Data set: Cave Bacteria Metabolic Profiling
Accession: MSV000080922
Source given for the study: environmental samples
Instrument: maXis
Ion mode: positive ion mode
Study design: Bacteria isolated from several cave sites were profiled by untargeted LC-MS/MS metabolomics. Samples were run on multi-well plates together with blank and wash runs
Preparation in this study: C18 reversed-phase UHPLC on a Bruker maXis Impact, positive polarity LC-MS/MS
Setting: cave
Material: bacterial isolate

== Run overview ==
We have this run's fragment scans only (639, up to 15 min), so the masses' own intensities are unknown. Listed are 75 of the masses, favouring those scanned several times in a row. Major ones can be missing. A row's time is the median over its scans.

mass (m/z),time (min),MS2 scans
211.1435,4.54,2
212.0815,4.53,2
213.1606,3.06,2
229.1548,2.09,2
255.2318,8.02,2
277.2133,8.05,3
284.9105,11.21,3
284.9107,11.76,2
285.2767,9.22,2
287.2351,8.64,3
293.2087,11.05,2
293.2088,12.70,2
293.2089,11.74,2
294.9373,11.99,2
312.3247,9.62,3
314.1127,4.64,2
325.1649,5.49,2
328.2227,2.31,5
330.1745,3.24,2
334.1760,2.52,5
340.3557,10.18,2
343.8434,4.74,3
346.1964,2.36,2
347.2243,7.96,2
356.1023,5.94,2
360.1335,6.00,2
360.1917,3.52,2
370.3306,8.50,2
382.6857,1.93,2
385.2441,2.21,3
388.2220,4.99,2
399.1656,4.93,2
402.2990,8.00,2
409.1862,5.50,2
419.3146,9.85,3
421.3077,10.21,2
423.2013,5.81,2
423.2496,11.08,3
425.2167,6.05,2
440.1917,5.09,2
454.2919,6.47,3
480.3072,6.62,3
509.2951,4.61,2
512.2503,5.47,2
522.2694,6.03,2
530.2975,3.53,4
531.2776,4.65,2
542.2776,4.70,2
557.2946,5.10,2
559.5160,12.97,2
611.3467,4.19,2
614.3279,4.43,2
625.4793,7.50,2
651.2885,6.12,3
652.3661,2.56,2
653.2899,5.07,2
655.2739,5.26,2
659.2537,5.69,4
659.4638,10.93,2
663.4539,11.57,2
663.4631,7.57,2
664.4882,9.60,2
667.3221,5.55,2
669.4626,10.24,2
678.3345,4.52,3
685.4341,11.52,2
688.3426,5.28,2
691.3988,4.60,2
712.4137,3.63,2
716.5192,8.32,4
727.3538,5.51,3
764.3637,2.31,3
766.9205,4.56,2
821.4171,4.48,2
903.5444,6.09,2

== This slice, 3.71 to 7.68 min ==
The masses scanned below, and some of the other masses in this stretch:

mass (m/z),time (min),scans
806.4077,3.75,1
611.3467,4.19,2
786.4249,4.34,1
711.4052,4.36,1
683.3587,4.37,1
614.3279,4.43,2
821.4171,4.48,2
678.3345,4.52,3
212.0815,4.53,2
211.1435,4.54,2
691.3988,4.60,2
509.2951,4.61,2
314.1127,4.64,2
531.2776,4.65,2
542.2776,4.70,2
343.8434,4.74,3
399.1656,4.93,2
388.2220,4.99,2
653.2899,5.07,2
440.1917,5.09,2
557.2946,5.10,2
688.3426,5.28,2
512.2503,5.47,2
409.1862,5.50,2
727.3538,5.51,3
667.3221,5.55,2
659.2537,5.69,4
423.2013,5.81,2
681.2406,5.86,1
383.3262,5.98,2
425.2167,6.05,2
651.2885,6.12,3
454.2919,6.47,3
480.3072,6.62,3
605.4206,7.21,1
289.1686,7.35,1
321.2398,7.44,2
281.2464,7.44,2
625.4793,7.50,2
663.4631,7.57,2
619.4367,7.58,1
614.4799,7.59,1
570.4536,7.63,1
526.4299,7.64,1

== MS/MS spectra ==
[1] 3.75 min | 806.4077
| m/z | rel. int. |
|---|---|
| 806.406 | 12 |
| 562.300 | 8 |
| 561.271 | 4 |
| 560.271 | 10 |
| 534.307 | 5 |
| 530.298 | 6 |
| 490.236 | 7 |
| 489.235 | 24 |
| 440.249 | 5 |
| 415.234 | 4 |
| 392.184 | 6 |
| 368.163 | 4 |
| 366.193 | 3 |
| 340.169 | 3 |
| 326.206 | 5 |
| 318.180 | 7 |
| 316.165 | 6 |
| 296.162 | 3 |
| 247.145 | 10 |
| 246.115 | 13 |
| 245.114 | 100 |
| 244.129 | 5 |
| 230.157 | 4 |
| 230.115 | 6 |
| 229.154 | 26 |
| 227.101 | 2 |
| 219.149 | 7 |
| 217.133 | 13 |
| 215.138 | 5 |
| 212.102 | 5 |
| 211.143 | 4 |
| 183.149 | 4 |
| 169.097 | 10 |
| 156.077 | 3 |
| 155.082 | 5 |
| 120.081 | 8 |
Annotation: [M+H]+ of C41H55N7O10; a weak lead is CC(NC(=O)C(NC(=O)C(N)Cc1ccccc1)C(C)C)C(=O)N1CCCC1C(=O)NC(Cc1ccccc1)C(=O)N1CCCC1C(=O)NC(CCC(=O)O)C(=O)O or something close to it. Likely class: Carboxylic acids and derivatives.

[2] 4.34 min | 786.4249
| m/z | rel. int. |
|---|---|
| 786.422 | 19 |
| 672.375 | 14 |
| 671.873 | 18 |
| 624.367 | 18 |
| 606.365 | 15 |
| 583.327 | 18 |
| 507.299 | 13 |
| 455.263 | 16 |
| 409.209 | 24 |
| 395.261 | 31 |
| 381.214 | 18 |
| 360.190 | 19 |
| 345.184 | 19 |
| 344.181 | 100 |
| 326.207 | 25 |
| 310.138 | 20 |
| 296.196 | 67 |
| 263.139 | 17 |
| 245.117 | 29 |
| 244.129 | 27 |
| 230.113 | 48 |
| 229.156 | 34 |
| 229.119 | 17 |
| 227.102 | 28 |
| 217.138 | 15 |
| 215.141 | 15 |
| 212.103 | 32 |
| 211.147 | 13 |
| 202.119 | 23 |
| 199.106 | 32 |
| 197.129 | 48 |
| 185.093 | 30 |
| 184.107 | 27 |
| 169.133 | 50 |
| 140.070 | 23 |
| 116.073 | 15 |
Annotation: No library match. No confident formula. Losses from the precursor: C6H10O5 to 624.367, C6H12O6 to 606.365.

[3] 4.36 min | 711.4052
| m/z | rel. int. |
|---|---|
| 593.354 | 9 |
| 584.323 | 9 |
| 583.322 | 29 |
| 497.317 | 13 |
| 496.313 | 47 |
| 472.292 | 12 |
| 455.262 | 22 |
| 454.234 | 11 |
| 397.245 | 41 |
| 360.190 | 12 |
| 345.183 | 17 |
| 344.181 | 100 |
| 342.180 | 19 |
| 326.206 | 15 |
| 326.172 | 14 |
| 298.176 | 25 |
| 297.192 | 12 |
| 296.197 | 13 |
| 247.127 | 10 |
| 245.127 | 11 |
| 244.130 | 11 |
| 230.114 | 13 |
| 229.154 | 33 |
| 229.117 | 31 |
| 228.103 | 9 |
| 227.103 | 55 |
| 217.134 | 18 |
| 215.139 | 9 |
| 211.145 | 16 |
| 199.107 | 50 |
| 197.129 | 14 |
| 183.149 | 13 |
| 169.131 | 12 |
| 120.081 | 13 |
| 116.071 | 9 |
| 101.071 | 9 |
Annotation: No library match. No confident formula. Low-mass fragments fit 116.071 C5H10NO2+, 101.071 C4H9N2O+.

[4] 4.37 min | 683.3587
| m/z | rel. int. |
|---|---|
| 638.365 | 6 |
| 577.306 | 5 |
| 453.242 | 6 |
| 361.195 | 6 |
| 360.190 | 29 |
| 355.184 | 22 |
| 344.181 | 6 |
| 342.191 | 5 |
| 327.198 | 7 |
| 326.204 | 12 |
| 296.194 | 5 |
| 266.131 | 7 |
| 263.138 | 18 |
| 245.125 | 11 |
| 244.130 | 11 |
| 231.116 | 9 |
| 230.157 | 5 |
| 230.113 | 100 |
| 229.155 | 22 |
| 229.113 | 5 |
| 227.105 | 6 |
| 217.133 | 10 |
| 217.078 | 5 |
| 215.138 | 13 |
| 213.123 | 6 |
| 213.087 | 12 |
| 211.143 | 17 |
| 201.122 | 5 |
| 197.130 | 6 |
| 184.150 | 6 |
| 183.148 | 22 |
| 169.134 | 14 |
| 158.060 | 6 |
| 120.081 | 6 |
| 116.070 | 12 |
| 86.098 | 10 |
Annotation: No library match. No confident formula. Low-mass fragments fit 116.070 C5H10NO2+, 86.098 C5H12N+.

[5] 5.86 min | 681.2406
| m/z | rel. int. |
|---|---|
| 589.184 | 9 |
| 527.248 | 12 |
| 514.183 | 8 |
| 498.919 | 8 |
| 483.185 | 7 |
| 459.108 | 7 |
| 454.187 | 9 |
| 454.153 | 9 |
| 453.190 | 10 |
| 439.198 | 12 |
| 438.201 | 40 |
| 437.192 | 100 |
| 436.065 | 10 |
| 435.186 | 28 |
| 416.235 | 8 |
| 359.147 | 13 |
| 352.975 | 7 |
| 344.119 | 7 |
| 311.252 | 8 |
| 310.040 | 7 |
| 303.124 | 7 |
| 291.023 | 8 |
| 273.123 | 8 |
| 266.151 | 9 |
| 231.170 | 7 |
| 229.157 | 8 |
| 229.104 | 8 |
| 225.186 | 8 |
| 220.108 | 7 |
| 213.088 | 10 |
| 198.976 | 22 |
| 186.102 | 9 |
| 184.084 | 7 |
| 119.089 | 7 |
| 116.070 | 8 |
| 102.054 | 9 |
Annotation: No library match. No confident formula. Low-mass fragments fit 116.070 C5H10NO2+, 102.054 C4H8NO2+.

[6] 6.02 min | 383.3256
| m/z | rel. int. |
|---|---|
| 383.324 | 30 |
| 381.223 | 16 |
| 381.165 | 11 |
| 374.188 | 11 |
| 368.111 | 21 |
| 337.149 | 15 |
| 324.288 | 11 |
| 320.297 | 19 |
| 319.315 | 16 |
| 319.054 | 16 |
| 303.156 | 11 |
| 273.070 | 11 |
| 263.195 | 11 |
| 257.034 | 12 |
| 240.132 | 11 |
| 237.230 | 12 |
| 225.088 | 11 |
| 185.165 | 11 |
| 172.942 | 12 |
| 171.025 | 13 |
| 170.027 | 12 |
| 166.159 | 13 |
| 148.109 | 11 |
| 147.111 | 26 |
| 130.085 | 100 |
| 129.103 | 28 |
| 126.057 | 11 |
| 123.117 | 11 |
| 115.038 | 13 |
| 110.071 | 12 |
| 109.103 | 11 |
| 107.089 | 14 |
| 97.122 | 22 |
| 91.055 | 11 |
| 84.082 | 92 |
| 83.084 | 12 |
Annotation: Ion formula probably C22H43N2O3+.

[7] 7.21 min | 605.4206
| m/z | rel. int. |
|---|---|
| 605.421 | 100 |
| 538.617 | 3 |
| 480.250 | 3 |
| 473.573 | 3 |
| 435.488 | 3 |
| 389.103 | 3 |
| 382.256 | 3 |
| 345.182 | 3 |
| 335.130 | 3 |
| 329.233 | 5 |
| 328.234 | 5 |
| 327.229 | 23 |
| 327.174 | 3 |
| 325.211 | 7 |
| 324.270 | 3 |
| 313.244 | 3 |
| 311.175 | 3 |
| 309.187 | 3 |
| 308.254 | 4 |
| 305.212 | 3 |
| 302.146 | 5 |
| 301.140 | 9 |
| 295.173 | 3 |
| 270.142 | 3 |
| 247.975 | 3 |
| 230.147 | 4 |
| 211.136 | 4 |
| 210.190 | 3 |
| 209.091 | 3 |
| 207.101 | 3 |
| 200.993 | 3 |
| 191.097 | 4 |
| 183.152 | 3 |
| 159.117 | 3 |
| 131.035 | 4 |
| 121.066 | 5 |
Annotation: Composition C30H62NaO10+; not identified further. Another ion of the same compound would help confirm this.

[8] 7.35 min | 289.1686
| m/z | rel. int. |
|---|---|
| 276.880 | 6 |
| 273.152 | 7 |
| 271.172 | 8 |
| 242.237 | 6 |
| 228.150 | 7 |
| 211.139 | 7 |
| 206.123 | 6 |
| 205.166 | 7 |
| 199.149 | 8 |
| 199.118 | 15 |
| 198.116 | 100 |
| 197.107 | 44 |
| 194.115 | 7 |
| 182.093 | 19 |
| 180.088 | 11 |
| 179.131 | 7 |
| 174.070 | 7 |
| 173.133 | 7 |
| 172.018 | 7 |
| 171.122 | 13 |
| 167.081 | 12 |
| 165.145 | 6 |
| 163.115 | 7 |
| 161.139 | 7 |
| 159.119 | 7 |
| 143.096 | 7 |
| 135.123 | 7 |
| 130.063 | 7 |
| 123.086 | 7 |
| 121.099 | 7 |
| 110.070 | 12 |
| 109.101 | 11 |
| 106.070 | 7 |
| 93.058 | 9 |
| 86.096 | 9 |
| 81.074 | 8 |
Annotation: [M+H]+ of C20H20N2; a weak lead is DTPD, Cc1ccccc1Nc1ccc(Nc2ccccc2C)cc1 or something close to it.
Ranked candidates for C20H20N2 [M+H]+:
DTPD, Cc1ccccc1Nc1ccc(Nc2ccccc2C)cc1 0.43
1-N,2-N-bis(2-methylphenyl)benzene-1,2-diamine, Cc1ccccc1Nc1ccccc1Nc1ccccc1C 0.04
none of these 0.53

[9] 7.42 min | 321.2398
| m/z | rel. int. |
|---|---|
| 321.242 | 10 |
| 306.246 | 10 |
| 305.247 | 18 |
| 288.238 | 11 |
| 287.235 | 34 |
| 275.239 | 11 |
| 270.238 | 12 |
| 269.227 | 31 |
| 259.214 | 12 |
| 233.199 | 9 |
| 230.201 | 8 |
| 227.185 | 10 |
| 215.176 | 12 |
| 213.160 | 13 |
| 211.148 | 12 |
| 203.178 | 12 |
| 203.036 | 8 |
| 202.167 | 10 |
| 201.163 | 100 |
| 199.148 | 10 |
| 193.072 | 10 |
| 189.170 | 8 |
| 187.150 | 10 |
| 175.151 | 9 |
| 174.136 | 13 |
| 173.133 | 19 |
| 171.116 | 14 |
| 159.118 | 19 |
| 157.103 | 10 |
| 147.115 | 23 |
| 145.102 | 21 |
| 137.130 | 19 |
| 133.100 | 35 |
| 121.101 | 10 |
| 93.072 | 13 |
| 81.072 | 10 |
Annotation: Ion formula probably C20H33O3+.

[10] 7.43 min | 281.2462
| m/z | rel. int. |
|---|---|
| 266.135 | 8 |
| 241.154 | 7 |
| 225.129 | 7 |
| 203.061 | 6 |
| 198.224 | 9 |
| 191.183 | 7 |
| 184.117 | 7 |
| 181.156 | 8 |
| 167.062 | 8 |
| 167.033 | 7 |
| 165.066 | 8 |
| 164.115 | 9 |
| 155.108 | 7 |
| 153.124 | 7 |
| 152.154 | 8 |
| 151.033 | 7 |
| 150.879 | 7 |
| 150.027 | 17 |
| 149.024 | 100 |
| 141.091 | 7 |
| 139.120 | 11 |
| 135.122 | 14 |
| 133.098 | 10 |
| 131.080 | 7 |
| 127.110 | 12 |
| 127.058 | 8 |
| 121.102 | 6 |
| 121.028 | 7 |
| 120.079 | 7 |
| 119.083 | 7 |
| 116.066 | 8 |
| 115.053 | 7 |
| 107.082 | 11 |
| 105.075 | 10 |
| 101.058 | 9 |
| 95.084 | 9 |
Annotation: Ion formula probably C18H33O2+. This scan alone may not settle the call. Some main peaks are unassigned, so the spectrum may be mixed.

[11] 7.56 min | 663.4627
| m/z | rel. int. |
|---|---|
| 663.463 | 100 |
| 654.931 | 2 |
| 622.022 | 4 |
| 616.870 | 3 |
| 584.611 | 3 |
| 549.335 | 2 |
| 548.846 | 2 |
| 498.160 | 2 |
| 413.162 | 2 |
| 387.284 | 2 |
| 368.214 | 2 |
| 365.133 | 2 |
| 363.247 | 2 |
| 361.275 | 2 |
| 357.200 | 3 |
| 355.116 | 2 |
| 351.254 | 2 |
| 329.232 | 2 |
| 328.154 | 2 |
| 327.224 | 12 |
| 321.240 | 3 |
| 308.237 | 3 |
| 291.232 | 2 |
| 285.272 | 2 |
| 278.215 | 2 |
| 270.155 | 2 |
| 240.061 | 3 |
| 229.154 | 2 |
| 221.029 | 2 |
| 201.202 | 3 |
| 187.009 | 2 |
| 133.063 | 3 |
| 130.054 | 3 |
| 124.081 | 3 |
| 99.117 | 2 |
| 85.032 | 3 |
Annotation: Ion formula probably C33H68NaO11+. Another ion of the same compound would help confirm this.

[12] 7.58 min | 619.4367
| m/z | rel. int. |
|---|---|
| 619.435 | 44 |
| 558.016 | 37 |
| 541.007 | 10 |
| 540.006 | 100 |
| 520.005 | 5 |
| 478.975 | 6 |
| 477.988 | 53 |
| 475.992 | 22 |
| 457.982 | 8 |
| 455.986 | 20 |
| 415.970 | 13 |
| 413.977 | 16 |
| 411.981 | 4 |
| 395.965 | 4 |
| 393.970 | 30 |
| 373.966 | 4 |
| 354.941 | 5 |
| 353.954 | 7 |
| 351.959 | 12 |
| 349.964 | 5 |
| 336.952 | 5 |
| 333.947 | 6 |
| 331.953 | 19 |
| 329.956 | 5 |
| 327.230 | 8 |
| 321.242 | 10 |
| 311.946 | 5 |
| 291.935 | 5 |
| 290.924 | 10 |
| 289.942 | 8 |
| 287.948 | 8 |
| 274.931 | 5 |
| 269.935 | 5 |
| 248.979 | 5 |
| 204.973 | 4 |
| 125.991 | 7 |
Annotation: Ion formula probably C31H64NaO10+. Another ion of the same compound would help confirm this. Some main peaks are unassigned, so the spectrum may be mixed.

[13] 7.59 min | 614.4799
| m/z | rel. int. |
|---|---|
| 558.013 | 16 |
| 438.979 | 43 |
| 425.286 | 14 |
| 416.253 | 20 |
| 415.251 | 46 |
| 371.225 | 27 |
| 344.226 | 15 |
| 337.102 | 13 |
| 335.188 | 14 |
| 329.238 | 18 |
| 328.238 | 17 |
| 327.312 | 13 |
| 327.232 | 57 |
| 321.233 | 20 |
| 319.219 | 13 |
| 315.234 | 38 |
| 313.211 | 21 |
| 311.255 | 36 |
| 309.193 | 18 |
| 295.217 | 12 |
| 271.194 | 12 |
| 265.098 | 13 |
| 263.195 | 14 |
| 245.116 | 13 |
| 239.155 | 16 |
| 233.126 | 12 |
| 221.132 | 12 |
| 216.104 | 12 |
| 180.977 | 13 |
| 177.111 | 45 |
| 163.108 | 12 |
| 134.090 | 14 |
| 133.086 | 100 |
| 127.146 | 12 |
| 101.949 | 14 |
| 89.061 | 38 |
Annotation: Ion formula probably C31H68NO10+. This scan alone may not settle the call.

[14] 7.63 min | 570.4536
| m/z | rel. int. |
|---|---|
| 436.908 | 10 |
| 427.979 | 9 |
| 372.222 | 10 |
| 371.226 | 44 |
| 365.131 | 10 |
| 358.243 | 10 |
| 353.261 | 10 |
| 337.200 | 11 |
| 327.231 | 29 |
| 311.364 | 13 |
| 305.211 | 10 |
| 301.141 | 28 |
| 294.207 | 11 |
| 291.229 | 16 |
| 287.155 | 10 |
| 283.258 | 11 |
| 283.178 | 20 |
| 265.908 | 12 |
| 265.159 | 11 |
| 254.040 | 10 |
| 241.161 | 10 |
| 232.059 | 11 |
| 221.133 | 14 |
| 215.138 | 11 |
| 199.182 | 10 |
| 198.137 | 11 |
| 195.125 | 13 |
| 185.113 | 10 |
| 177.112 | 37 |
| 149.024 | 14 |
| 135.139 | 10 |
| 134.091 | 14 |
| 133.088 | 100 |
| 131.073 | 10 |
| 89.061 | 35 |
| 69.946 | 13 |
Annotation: Ion formula probably C29H64NO9+. This scan alone may not settle the call.

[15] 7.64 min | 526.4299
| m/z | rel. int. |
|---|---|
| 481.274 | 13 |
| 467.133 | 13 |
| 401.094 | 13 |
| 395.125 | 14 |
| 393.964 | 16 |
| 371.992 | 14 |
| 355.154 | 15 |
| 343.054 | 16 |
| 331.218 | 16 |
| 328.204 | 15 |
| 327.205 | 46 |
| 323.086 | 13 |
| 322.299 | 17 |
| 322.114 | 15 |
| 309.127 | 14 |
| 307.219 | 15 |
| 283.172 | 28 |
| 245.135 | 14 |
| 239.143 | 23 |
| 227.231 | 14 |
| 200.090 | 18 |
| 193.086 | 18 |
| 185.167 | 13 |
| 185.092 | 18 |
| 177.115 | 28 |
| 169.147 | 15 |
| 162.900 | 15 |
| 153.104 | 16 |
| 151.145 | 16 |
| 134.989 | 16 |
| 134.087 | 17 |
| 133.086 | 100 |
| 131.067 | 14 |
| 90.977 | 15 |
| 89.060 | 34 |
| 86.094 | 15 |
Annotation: Composition C27H60NO8+; not identified further. This scan alone may not settle the call. Some main peaks are unassigned, so the spectrum may be mixed.

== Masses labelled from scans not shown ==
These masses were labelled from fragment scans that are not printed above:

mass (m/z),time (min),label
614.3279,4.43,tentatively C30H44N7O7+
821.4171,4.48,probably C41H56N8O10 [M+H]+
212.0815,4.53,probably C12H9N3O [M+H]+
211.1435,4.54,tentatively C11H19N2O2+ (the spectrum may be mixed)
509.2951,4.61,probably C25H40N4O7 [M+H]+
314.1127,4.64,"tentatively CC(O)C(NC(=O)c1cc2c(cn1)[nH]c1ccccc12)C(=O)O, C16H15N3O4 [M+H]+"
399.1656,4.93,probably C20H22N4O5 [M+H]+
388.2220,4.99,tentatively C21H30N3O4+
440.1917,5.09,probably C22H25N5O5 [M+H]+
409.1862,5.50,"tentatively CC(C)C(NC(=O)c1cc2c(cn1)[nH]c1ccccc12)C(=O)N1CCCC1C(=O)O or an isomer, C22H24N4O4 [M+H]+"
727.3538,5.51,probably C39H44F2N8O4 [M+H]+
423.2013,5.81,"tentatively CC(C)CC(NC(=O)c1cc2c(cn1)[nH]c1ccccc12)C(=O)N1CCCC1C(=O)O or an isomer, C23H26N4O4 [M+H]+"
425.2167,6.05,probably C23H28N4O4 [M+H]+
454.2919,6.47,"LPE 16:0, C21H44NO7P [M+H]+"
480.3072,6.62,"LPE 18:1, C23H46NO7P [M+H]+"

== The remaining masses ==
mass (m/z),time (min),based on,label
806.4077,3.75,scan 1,"tentatively CC(NC(=O)C(NC(=O)C(N)Cc1ccccc1)C(C)C)C(=O)N1CCCC1C(=O)NC(Cc1ccccc1)C(=O)N1CCCC1C(=O)NC(CCC(=O)O)C(=O)O or an isomer, C41H55N7O10 [M+H]+"
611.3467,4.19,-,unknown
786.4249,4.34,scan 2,unknown
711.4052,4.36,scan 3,unknown
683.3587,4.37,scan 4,unknown
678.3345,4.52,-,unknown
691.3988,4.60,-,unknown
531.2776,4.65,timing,probably [M+Na]+ of the molecule that gives 509.2951 (C25H40N4O7)
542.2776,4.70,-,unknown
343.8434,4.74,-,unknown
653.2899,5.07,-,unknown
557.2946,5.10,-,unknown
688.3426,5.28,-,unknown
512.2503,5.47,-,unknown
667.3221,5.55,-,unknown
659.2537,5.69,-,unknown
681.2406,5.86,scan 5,unknown
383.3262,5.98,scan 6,tentatively C22H43N2O3+
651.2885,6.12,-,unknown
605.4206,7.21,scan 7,probably C30H62NaO10+
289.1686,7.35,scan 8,"tentatively DTPD or an isomer, C20H20N2 [M+H]+, usually a lab contaminant"
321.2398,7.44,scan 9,tentatively C20H33O3+
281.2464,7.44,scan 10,tentatively C18H33O2+ (the spectrum may be mixed)
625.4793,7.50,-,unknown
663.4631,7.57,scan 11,tentatively C33H68NaO11+
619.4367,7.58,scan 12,tentatively C31H64NaO10+ (the spectrum may be mixed)
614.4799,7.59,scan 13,tentatively C31H68NO10+
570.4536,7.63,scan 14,tentatively C29H64NO9+
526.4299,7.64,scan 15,probably C27H60NO8+ (the spectrum may be mixed)

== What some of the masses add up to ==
- At 4.61 min, 2 masses probably come from one molecule, C25H40N4O7: 509.2951 [M+H]+ and 531.2776 [M+Na]+.